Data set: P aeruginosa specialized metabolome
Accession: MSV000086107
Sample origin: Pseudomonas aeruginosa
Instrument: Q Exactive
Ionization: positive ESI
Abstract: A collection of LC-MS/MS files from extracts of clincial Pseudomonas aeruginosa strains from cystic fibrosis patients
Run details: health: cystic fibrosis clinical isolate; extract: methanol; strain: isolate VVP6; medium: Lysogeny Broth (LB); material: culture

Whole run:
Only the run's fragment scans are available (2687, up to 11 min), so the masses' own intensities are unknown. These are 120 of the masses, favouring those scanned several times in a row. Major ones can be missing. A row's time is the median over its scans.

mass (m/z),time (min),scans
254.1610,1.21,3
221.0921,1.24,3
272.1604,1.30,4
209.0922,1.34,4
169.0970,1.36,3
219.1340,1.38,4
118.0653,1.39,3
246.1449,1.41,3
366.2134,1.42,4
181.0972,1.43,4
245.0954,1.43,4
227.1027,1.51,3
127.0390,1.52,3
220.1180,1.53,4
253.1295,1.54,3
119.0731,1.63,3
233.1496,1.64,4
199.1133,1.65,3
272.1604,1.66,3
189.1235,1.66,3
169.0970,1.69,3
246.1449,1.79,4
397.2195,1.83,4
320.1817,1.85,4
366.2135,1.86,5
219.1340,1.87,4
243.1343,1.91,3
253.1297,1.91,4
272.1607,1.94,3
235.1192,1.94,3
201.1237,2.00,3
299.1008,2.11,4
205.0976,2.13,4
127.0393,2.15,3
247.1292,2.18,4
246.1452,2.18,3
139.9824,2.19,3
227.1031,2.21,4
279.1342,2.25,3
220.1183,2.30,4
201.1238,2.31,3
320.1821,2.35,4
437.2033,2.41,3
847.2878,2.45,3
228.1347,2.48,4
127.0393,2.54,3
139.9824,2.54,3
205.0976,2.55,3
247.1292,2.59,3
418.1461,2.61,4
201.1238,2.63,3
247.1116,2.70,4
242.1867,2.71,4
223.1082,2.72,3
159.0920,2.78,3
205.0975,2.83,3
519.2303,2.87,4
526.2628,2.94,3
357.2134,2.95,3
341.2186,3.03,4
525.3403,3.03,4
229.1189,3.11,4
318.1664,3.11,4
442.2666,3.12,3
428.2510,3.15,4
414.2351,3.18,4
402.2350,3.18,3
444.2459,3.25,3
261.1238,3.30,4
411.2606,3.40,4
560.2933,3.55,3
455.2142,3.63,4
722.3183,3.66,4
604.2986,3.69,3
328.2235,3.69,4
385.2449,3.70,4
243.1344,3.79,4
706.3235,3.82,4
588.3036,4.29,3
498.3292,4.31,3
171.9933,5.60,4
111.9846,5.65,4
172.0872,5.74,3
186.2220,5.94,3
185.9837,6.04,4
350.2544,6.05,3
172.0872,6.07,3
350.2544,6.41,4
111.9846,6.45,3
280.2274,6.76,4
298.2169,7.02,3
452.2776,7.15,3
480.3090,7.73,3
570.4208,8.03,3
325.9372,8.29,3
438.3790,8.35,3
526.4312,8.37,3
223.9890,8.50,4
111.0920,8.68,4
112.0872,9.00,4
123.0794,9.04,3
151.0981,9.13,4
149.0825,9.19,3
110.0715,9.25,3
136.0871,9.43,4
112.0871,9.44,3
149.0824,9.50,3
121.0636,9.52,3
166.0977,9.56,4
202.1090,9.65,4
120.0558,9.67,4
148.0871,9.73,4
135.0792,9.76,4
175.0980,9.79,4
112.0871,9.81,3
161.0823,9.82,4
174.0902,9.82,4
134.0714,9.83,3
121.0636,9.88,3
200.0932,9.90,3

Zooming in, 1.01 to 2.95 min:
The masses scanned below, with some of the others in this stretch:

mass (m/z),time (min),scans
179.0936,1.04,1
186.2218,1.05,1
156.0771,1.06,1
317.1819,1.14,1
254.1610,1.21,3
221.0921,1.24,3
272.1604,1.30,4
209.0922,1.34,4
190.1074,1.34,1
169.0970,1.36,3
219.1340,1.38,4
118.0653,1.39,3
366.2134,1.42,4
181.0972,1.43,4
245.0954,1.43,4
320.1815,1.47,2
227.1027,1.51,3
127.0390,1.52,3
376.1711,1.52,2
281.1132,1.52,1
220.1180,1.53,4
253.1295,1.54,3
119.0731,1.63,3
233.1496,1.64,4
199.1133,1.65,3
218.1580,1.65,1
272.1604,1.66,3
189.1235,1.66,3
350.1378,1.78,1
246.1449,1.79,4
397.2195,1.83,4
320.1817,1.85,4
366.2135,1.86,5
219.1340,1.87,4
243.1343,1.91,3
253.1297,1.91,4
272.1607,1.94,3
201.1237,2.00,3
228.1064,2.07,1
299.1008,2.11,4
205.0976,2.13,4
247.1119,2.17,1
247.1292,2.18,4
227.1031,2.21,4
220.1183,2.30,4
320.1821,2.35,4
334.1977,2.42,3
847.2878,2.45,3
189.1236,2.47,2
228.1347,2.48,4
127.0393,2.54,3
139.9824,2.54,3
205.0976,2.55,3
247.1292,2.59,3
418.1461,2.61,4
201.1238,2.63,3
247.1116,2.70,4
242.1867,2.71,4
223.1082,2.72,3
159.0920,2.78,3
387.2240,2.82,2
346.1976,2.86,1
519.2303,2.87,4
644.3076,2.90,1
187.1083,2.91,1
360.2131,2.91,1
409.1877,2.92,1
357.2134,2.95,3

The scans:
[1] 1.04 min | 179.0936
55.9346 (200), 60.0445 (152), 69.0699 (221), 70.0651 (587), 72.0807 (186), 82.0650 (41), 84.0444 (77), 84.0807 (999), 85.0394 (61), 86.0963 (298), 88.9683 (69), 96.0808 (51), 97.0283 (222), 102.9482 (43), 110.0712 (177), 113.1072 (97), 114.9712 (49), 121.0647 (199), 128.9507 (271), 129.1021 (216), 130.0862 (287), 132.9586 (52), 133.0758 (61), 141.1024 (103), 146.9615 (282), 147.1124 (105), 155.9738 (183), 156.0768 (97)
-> Best ion formula, uncertain: C8H11N4O+. Another ion of the same compound would help confirm this.

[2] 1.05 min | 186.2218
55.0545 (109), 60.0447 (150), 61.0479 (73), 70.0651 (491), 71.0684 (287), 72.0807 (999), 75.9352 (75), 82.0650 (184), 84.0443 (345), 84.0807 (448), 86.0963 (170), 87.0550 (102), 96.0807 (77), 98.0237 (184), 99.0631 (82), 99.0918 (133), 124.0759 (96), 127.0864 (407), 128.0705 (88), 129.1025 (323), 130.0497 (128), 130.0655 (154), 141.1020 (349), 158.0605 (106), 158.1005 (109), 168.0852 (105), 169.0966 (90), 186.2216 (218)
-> Best ion formula, uncertain: C12H28N+.

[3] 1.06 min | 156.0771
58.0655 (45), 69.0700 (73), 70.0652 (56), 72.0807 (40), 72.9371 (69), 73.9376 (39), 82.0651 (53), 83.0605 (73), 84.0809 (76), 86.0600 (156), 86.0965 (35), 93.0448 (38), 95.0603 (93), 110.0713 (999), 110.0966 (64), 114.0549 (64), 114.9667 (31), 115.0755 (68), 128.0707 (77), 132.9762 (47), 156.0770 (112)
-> [M+H]+ of C6H9N3O2; best candidate, uncertain: histidine, NC(Cc1c[nH]cn1)C(=O)O. Estimated probability 0.66. Class: Carboxylic acids and derivatives.
Peak formulas, by exact mass:
- 58.0655 = C3H8N+ (loss of C3H2N2O2)
- 69.0700 = C5H9+ (loss of CHN3O2)
- 70.0652 = C4H8N+ (loss of C2H2N2O2)
- 72.0807 = C4H10N+ (loss of C2N2O2)
- 82.0651 = C5H8N+ (loss of CH2N2O2)
- 83.0605 = C4H7N2+ (loss of C2H3NO2)
- 84.0809 = C5H10N+ (loss of CN2O2)
- 86.0600 = C4H8NO+ (loss of C2H2N2O)
- 95.0603 = C5H7N2+ (loss of CH3NO2)
- 110.0713 = C5H8N3+ (loss of CH2O2)
- 114.0549 = C5H8NO2+ (loss of CH2N2)
- 156.0770 = precursor
Chance of each structure for C6H9N3O2 [M+H]+:
- histidine, NC(Cc1c[nH]cn1)C(=O)O, p=66%
- [2-amino-2-(1H-imidazol-5-yl)ethyl] formate, NC(COC=O)c1cnc[nH]1, p=10%
- none of these, p=24%

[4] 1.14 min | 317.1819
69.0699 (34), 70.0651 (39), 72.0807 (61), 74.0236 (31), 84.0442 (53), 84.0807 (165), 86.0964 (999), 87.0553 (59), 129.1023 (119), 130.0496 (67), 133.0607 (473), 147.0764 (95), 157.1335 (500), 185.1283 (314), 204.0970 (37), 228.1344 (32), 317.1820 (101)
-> Tentatively Ile-Ala-Asn, CCC(C)C(N)C(=O)NC(C)C(=O)NC(CC(N)=O)C(=O)O or a related isomer (C13H24N4O5, [M+H]+). Estimated probability 0.51. Class: Polypeptides.
Peak formulas, by exact mass:
- 72.0807 = C4H10N+
- 84.0442 = C4H6NO+
- 84.0807 = C5H10N+
- 86.0964 = C5H12N+
- 87.0553 = C3H7N2O+
- 129.1023 = C6H13N2O+
- 130.0496 = C5H8NO3+
- 133.0607 = C4H9N2O3+
- 147.0764 = C5H11N2O3+
- 157.1335 = C8H17N2O+
- 185.1283 = C9H17N2O2+
- 317.1820 = precursor
Chance of each structure for C13H24N4O5 [M+H]+:
- Ile-Ala-Asn, CCC(C)C(N)C(=O)NC(C)C(=O)NC(CC(N)=O)C(=O)O, p=41%
- none of these, p=59%

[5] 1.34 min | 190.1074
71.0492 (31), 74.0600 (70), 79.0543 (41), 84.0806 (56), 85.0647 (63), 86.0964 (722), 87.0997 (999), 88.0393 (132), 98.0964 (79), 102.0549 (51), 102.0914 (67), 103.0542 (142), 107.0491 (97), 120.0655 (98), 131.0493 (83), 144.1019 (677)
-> The ion is C8H16NO4+. Estimated probability 1.00. Class: Carboxylic acids and derivatives.
Peak formulas, by exact mass:
- 74.0600 = C3H8NO+
- 79.0543 = C6H7+
- 84.0806 = C5H10N+
- 85.0647 = C5H9O+
- 86.0964 = C5H12N+
- 88.0393 = C3H6NO2+
- 98.0964 = C6H12N+ (loss of C2H4O4)
- 102.0549 = C4H8NO2+ (loss of C4H8O2)
- 102.0914 = C5H12NO+ (loss of C3H4O3)
- 107.0491 = C7H7O+
- 120.0655 = C4H10NO3+ (loss of C4H6O)
- 144.1019 = C7H14NO2+ (loss of CH2O2)

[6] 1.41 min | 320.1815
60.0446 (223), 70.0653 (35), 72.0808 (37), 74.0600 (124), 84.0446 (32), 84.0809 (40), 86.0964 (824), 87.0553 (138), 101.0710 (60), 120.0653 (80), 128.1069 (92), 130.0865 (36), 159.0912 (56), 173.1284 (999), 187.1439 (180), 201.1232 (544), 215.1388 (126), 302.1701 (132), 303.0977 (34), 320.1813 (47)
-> Likely formula C13H25N3O6 ([M+H]+, ion C13H26N3O6+). Estimated probability 0.97. Class: Polypeptides.
Peak formulas, by exact mass:
- 60.0446 = C2H6NO+
- 74.0600 = C3H8NO+
- 86.0964 = C5H12N+
- 87.0553 = C3H7N2O+
- 101.0710 = C4H9N2O+
- 120.0653 = C4H10NO3+
- 128.1069 = C7H14NO+
- 159.0912 = C10H11N2+
- 173.1284 = C8H17N2O2+
- 187.1439 = C9H19N2O2+
- 201.1232 = C9H17N2O3+
- 215.1388 = C10H19N2O3+
- 302.1701 = C13H24N3O5+ (loss of H2O)
- 320.1813 = precursor

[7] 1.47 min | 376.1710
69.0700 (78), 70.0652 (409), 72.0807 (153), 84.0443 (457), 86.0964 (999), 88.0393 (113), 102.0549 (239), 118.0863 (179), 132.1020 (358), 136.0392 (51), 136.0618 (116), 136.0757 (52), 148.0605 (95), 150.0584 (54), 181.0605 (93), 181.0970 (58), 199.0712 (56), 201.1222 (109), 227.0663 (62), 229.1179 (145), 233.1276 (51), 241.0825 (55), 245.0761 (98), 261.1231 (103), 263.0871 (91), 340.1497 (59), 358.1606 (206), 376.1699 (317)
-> Tentatively Glu-Asp-Ile, CCC(C)C(NC(=O)C(CC(=O)O)NC(=O)C(N)CCC(=O)O)C(=O)O or a related isomer (C15H25N3O8, [M+H]+). Estimated probability 0.52. Class: Polypeptides.
Peak formulas, by exact mass:
- 69.0700 = C5H9+
- 70.0652 = C4H8N+
- 72.0807 = C4H10N+
- 84.0443 = C4H6NO+
- 86.0964 = C5H12N+
- 88.0393 = C3H6NO2+
- 102.0549 = C4H8NO2+
- 118.0863 = C5H12NO2+
- 132.1020 = C6H14NO2+
- 136.0392 = C7H6NO2+
- 136.0757 = C8H10NO+
- 148.0605 = C5H10NO4+
- 181.0605 = C8H9N2O3+
- 181.0970 = C9H13N2O2+
- 199.0712 = C8H11N2O4+
- 227.0663 = C9H11N2O5+
- 229.1179 = C10H17N2O4+
- 233.1276 = C13H17N2O2+
- 241.0825 = C10H13N2O5+
- 245.0761 = C9H13N2O6+
- 261.1231 = C14H17N2O3+
- 263.0871 = C9H15N2O7+
- 340.1497 = C15H22N3O6+ (loss of 2 H2O)
- 358.1606 = C15H24N3O7+ (loss of H2O)
- 376.1699 = precursor
Chance of each structure for C15H25N3O8 [M+H]+:
- Glu-Asp-Ile, CCC(C)C(NC(=O)C(CC(=O)O)NC(=O)C(N)CCC(=O)O)C(=O)O, p=26%
- Glu-Asp-Leu, CC(C)CC(NC(=O)C(CC(=O)O)NC(=O)C(N)CCC(=O)O)C(=O)O, p=5%
- none of these, p=69%

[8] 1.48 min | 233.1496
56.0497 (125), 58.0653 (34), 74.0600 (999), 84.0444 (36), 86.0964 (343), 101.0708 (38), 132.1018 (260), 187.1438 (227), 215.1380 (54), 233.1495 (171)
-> Likely formula C10H20N2O4 ([M+H]+, ion C10H21N2O4+). Estimated probability 0.99. Class: Carboxylic acids and derivatives.
Peak formulas, by exact mass:
- 56.0497 = C3H6N+
- 74.0600 = C3H8NO+
- 86.0964 = C5H12N+
- 132.1018 = C6H14NO2+
- 187.1438 = C9H19N2O2+ (loss of CH2O2)
- 233.1495 = precursor

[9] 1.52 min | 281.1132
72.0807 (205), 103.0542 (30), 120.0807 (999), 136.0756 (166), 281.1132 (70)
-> Likely H-phe-asp-oh, NC(Cc1ccccc1)C(=O)NC(CC(=O)O)C(=O)O or a close isomer (C13H16N2O5, [M+H]+). Estimated probability 0.71. Class: Carboxylic acids and derivatives.
Peak formulas, by exact mass:
- 72.0807 = C4H10N+
- 120.0807 = C8H10N+
- 136.0756 = C8H10NO+
- 281.1132 = precursor

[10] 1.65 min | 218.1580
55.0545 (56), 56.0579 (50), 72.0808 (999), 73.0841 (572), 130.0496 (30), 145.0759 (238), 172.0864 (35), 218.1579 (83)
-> Fragments with one fitting formula: 72.0808 C4H10N+, 55.0545 C4H7+. No formula scored well. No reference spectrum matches.

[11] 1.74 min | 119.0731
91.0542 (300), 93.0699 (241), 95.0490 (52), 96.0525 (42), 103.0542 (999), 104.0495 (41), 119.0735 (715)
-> Fragments with one fitting formula: 103.0542 C8H7+, 91.0542 C7H7+. Often a marker: 91.0542 (benzyl or tropylium); isomers are possible. No formula scored well. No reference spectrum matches.

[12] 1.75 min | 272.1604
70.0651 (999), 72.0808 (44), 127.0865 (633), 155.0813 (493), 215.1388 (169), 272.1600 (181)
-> Tentatively Gly-Pro-Val, CC(C)C(NC(=O)C1CCCN1C(=O)CN)C(=O)O or a related isomer (C12H21N3O4, [M+H]+). Estimated probability 0.68. Class: Polypeptides.
Peak formulas, by exact mass:
- 70.0651 = C4H8N+
- 72.0808 = C4H10N+
- 127.0865 = C6H11N2O+
- 155.0813 = C7H11N2O2+
- 215.1388 = C10H19N2O3+ (loss of C2H3NO)
- 272.1600 = precursor

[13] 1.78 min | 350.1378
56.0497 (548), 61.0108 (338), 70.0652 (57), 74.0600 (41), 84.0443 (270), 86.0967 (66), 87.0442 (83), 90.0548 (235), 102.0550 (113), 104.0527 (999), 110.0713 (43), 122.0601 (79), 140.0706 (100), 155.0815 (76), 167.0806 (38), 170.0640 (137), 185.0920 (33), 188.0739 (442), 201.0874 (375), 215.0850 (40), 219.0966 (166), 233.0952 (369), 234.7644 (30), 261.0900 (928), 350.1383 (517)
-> Tentatively Met-Glu-Ala, CSCCC(N)C(=O)NC(CCC(=O)O)C(=O)NC(C)C(=O)O or a related isomer (C13H23N3O6S, [M+H]+). Estimated probability 0.50.
Peak formulas, by exact mass:
- 56.0497 = C3H6N+
- 61.0108 = C2H5S+
- 70.0652 = C4H8N+
- 74.0600 = C3H8NO+
- 84.0443 = C4H6NO+
- 86.0967 = C5H12N+
- 87.0442 = C4H7O2+
- 90.0548 = C3H8NO2+
- 102.0550 = C4H8NO2+
- 104.0527 = C4H10NS+
- 110.0713 = C5H8N3+
- 122.0601 = C7H8NO+
- 140.0706 = C7H10NO2+
- 155.0815 = C7H11N2O2+
- 170.0640 = C8H12NOS+
- 188.0739 = C8H14NO2S+
- 201.0874 = C8H13N2O4+
- 219.0966 = C8H15N2O5+
- 233.0952 = C9H17N2O3S+
- 261.0900 = C10H17N2O4S+ (loss of C3H7NO2)
- 350.1383 = precursor
Chance of each structure for C13H23N3O6S [M+H]+:
- Met-Glu-Ala, CSCCC(N)C(=O)NC(CCC(=O)O)C(=O)NC(C)C(=O)O, p=30%
- Met-Ala-Glu, CSCCC(N)C(=O)NC(C)C(=O)NC(CCC(=O)O)C(=O)O, p=5%
- none of these, p=65%

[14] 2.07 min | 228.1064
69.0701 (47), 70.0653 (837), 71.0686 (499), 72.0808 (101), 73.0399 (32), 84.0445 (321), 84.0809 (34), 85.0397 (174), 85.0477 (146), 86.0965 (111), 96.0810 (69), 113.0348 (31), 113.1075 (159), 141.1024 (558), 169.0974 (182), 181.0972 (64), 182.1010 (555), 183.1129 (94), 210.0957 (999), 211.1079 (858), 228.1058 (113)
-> The ion is C10H15N2O4+. What was isolated is the M+1 isotope of that ion.

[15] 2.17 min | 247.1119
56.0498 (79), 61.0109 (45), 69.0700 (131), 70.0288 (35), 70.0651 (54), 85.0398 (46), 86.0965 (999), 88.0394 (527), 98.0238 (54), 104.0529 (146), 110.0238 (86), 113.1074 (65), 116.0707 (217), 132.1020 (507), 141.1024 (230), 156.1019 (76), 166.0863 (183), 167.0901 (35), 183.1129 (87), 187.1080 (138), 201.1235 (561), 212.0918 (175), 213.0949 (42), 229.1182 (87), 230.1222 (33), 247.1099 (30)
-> Tentatively Methionylproline, CSCCC(N)C(=O)N1CCCC1C(=O)O or a related isomer (C10H18N2O3S, [M+H]+). Estimated probability 0.66. Class: Carboxylic acids and derivatives.
Peak formulas, by exact mass:
- 56.0498 = C3H6N+
- 61.0109 = C2H5S+
- 69.0700 = C5H9+
- 70.0651 = C4H8N+
- 85.0398 = C3H5N2O+
- 86.0965 = C5H12N+
- 88.0394 = C3H6NO2+
- 98.0238 = C4H4NO2+
- 104.0529 = C4H10NS+
- 110.0238 = C5H4NO2+
- 113.1074 = C6H13N2+
- 116.0707 = C5H10NO2+
- 132.1020 = C6H14NO2+
- 141.1024 = C7H13N2O+
- 156.1019 = C8H14NO2+ (loss of C2H5NOS)
- 166.0863 = C9H12NO2+
- 183.1129 = C9H15N2O2+ (loss of CH4OS)
- 187.1080 = C8H15N2O3+ (loss of C2H4S)
- 201.1235 = C9H17N2O3+ (loss of CH2S)
- 247.1099 = precursor

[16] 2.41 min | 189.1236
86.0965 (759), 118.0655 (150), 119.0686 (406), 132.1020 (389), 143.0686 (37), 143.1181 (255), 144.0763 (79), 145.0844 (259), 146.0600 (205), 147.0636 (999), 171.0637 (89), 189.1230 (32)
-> The ion is C8H17N2O3+.

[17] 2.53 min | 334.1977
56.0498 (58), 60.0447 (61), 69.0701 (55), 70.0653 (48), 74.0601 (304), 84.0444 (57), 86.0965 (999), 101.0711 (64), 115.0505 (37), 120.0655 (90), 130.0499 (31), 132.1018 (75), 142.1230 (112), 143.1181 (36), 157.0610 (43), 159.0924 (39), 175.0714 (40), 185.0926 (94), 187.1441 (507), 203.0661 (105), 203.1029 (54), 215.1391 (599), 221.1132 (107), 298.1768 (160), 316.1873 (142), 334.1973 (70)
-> Likely formula C14H27N3O6 ([M+H]+, ion C14H28N3O6+). Estimated probability 0.99.
Peak formulas, by exact mass:
- 56.0498 = C3H6N+
- 60.0447 = C2H6NO+
- 69.0701 = C5H9+
- 70.0653 = C4H8N+
- 74.0601 = C3H8NO+
- 84.0444 = C4H6NO+
- 86.0965 = C5H12N+
- 101.0711 = C4H9N2O+
- 120.0655 = C4H10NO3+
- 132.1018 = C6H14NO2+
- 142.1230 = C8H16NO+
- 157.0610 = C6H9N2O3+
- 185.0926 = C8H13N2O3+
- 187.1441 = C9H19N2O2+
- 203.0661 = C7H11N2O5+
- 203.1029 = C8H15N2O4+
- 215.1391 = C10H19N2O3+
- 221.1132 = C8H17N2O5+
- 298.1768 = C14H24N3O4+ (loss of 2 H2O)
- 316.1873 = C14H26N3O5+ (loss of H2O)
- 334.1973 = precursor
Chance of each structure for C14H27N3O6 [M+H]+:
- Ile-Thr-Thr, CCC(C)C(N)C(=O)NC(C(=O)NC(C(=O)O)C(C)O)C(C)O, p=18%
- none of these, p=82%

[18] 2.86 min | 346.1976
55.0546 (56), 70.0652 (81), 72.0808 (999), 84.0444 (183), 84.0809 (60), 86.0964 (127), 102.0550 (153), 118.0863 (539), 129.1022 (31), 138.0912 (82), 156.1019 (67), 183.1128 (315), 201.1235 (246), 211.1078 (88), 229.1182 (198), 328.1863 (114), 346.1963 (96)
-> Likely formula C15H27N3O6 ([M+H]+, ion C15H28N3O6+). Estimated probability 0.97. Class: Polypeptides.
Peak formulas, by exact mass:
- 55.0546 = C4H7+
- 70.0652 = C4H8N+
- 72.0808 = C4H10N+
- 84.0444 = C4H6NO+
- 84.0809 = C5H10N+
- 86.0964 = C5H12N+
- 102.0550 = C4H8NO2+
- 118.0863 = C5H12NO2+
- 138.0912 = C8H12NO+
- 156.1019 = C8H14NO2+
- 183.1128 = C9H15N2O2+
- 201.1235 = C9H17N2O3+
- 211.1078 = C10H15N2O3+
- 229.1182 = C10H17N2O4+
- 328.1863 = C15H26N3O5+ (loss of H2O)
- 346.1963 = precursor
Chance of each structure for C15H27N3O6 [M+H]+:
- Glu-Val-Val, CC(C)C(NC(=O)C(NC(=O)C(N)CCC(=O)O)C(C)C)C(=O)O, p=56%
- none of these, p=44%

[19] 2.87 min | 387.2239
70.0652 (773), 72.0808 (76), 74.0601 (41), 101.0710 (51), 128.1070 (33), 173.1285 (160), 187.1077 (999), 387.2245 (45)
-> Likely formula C17H30N4O6 ([M+H]+, ion C17H31N4O6+). Estimated probability 1.00.
Peak formulas, by exact mass:
- 70.0652 = C4H8N+
- 72.0808 = C4H10N+
- 74.0601 = C3H8NO+
- 101.0710 = C4H9N2O+
- 173.1285 = C8H17N2O2+
- 187.1077 = C8H15N2O3+
- 387.2245 = precursor
Chance of each structure for C17H30N4O6 [M+H]+:
- CC(NC(=O)C1CCCN1C(=O)C(NC(=O)C(N)C(C)O)C(C)C)C(=O)O (in silico), p=21%
- none of these, p=79%

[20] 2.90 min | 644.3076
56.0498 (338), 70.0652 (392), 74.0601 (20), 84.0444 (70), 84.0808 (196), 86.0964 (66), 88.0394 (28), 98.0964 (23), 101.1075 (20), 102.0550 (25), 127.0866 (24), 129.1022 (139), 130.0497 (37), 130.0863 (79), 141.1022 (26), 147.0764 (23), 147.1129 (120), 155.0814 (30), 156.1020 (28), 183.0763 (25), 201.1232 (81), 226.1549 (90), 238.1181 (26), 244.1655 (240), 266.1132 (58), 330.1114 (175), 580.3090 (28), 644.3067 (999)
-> Likely formula C27H45N7O9S ([M+H]+, ion C27H46N7O9S+). Estimated probability 0.93. Class: Polypeptides.
Peak formulas, by exact mass:
- 56.0498 = C3H6N+
- 70.0652 = C4H8N+
- 74.0601 = C3H8NO+
- 84.0444 = C4H6NO+
- 84.0808 = C5H10N+
- 86.0964 = C5H12N+
- 88.0394 = C3H6NO2+
- 98.0964 = C6H12N+
- 101.1075 = C5H13N2+
- 102.0550 = C4H8NO2+
- 127.0866 = C6H11N2O+
- 129.1022 = C6H13N2O+
- 130.0497 = C5H8NO3+
- 130.0863 = C6H12NO2+
- 141.1022 = C7H13N2O+
- 147.0764 = C5H11N2O3+
- 147.1129 = C6H15N2O2+
- 155.0814 = C7H11N2O2+
- 156.1020 = C8H14NO2+
- 183.0763 = C8H11N2O3+
- 201.1232 = C9H17N2O3+
- 226.1549 = C11H20N3O2+
- 238.1181 = C11H16N3O3+
- 244.1655 = C11H22N3O3+
- 266.1132 = C12H16N3O4+
- 580.3090 = C26H42N7O8+ (loss of CH4OS)
- 644.3067 = precursor

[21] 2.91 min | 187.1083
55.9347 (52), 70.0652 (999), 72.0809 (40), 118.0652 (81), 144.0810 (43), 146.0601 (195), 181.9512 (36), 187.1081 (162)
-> Likely formula C8H14N2O3 ([M+H]+, ion C8H15N2O3+). Estimated probability 0.77.
Peak formulas, by exact mass:
- 70.0652 = C4H8N+
- 72.0809 = C4H10N+
- 187.1081 = precursor
Chance of each structure for C8H14N2O3 [M+H]+:
- H-pro-ala-oh, CC(NC(=O)C1CCCN1)C(=O)O, p=38%
- none of these, p=62%

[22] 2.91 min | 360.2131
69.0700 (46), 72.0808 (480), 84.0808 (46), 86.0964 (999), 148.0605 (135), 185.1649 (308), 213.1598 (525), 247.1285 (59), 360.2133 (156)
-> Likely formula C16H29N3O6 ([M+H]+, ion C16H30N3O6+). Estimated probability 0.98. Class: Polypeptides.
Peak formulas, by exact mass:
- 69.0700 = C5H9+
- 72.0808 = C4H10N+
- 84.0808 = C5H10N+
- 86.0964 = C5H12N+
- 148.0605 = C5H10NO4+
- 185.1649 = C10H21N2O+
- 213.1598 = C11H21N2O2+
- 247.1285 = C10H19N2O5+
- 360.2133 = precursor
Chance of each structure for C16H29N3O6 [M+H]+:
- Ile-Val-Glu, CCC(C)C(N)C(=O)NC(C(=O)NC(CCC(=O)O)C(=O)O)C(C)C, p=48%
- Leu-Val-Glu, CC(C)CC(N)C(=O)NC(C(=O)NC(CCC(=O)O)C(=O)O)C(C)C, p=6%
- Val-Ile-Glu, CCC(C)C(NC(=O)C(N)C(C)C)C(=O)NC(CCC(=O)O)C(=O)O, p=4%
- none of these, p=42%

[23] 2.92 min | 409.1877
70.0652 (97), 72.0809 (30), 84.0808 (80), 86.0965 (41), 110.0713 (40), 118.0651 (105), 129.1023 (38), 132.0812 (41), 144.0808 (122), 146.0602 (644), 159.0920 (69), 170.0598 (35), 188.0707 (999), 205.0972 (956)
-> The ion is C22H25N4O4+. Estimated probability 1.00. Class: Indoles and derivatives.
Peak formulas, by exact mass:
- 70.0652 = C4H8N+
- 84.0808 = C5H10N+
- 86.0965 = C5H12N+
- 110.0713 = C5H8N3+
- 118.0651 = C8H8N+
- 132.0812 = C9H10N+
- 144.0808 = C10H10N+
- 146.0602 = C9H8NO+
- 159.0920 = C10H11N2+
- 188.0707 = C11H10NO2+
- 205.0972 = C11H13N2O2+

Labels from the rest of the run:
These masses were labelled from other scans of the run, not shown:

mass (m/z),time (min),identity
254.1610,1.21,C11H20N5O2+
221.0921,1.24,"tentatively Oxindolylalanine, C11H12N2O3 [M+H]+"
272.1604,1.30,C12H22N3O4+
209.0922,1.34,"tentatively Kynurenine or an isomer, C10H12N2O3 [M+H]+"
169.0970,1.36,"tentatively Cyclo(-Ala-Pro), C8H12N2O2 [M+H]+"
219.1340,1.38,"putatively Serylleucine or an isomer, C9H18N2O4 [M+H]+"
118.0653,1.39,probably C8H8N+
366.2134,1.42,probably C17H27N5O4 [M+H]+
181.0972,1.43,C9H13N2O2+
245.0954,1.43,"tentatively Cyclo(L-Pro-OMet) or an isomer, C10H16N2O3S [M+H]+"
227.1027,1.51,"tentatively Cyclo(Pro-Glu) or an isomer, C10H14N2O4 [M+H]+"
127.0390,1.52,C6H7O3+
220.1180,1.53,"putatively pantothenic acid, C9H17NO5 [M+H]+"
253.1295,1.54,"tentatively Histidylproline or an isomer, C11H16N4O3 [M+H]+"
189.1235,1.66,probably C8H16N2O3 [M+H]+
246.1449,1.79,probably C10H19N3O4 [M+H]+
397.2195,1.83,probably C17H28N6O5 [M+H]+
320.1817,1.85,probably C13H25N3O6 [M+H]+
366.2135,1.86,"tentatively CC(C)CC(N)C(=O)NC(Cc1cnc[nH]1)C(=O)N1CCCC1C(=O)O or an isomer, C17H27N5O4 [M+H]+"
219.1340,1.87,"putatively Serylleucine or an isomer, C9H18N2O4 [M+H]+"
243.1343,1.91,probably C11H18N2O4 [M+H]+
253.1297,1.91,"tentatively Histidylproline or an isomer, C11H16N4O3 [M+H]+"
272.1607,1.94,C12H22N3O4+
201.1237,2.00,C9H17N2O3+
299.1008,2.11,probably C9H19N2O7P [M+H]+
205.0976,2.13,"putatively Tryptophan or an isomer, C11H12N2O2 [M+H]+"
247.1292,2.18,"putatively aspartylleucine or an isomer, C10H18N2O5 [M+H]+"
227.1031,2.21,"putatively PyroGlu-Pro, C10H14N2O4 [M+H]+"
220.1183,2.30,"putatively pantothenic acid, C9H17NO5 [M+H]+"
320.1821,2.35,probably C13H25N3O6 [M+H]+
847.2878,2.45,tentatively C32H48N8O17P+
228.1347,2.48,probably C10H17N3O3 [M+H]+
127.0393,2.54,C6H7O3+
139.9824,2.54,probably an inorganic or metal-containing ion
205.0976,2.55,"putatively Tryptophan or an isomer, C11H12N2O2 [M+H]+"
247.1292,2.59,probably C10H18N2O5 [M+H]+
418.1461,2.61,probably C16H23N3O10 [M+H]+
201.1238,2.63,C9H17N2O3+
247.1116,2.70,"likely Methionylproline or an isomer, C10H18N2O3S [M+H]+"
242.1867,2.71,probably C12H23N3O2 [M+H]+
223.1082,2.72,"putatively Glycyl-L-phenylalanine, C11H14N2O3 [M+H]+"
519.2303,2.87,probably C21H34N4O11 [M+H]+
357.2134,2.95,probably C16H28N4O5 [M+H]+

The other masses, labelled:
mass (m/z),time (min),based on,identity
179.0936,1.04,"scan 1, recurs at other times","tentatively C8H11N4O+ (perhaps background, or a peak's tail)"
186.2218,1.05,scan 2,tentatively C12H28N+
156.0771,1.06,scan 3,"tentatively histidine, C6H9N3O2 [M+H]+"
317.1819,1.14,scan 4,"tentatively Ile-Ala-Asn or an isomer, C13H24N4O5 [M+H]+"
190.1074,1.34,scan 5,C8H16NO4+
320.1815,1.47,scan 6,probably C13H25N3O6 [M+H]+
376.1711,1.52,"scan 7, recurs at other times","tentatively Glu-Asp-Ile or an isomer, C15H25N3O8 [M+H]+ (perhaps background, or a peak's tail)"
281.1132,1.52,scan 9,"likely H-phe-asp-oh or an isomer, C13H16N2O5 [M+H]+"
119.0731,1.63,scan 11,unlabelled
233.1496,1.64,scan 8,probably C10H20N2O4 [M+H]+
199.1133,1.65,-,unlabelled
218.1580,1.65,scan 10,unlabelled
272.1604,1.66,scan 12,"tentatively Gly-Pro-Val or an isomer, C12H21N3O4 [M+H]+"
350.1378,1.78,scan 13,"tentatively Met-Glu-Ala or an isomer, C13H23N3O6S [M+H]+"
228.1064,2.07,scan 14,perhaps an isotope peak of C10H15N2O4+
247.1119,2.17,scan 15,"tentatively Methionylproline or an isomer, C10H18N2O3S [M+H]+"
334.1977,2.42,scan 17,probably C14H27N3O6 [M+H]+
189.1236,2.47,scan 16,probably C8H17N2O3+
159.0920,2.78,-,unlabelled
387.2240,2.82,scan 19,probably C17H30N4O6 [M+H]+
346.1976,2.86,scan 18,probably C15H27N3O6 [M+H]+
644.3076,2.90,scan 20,probably C27H45N7O9S [M+H]+
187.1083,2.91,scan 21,probably C8H14N2O3 [M+H]+
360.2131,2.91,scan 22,probably C16H29N3O6 [M+H]+
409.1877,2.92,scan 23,C22H25N4O4+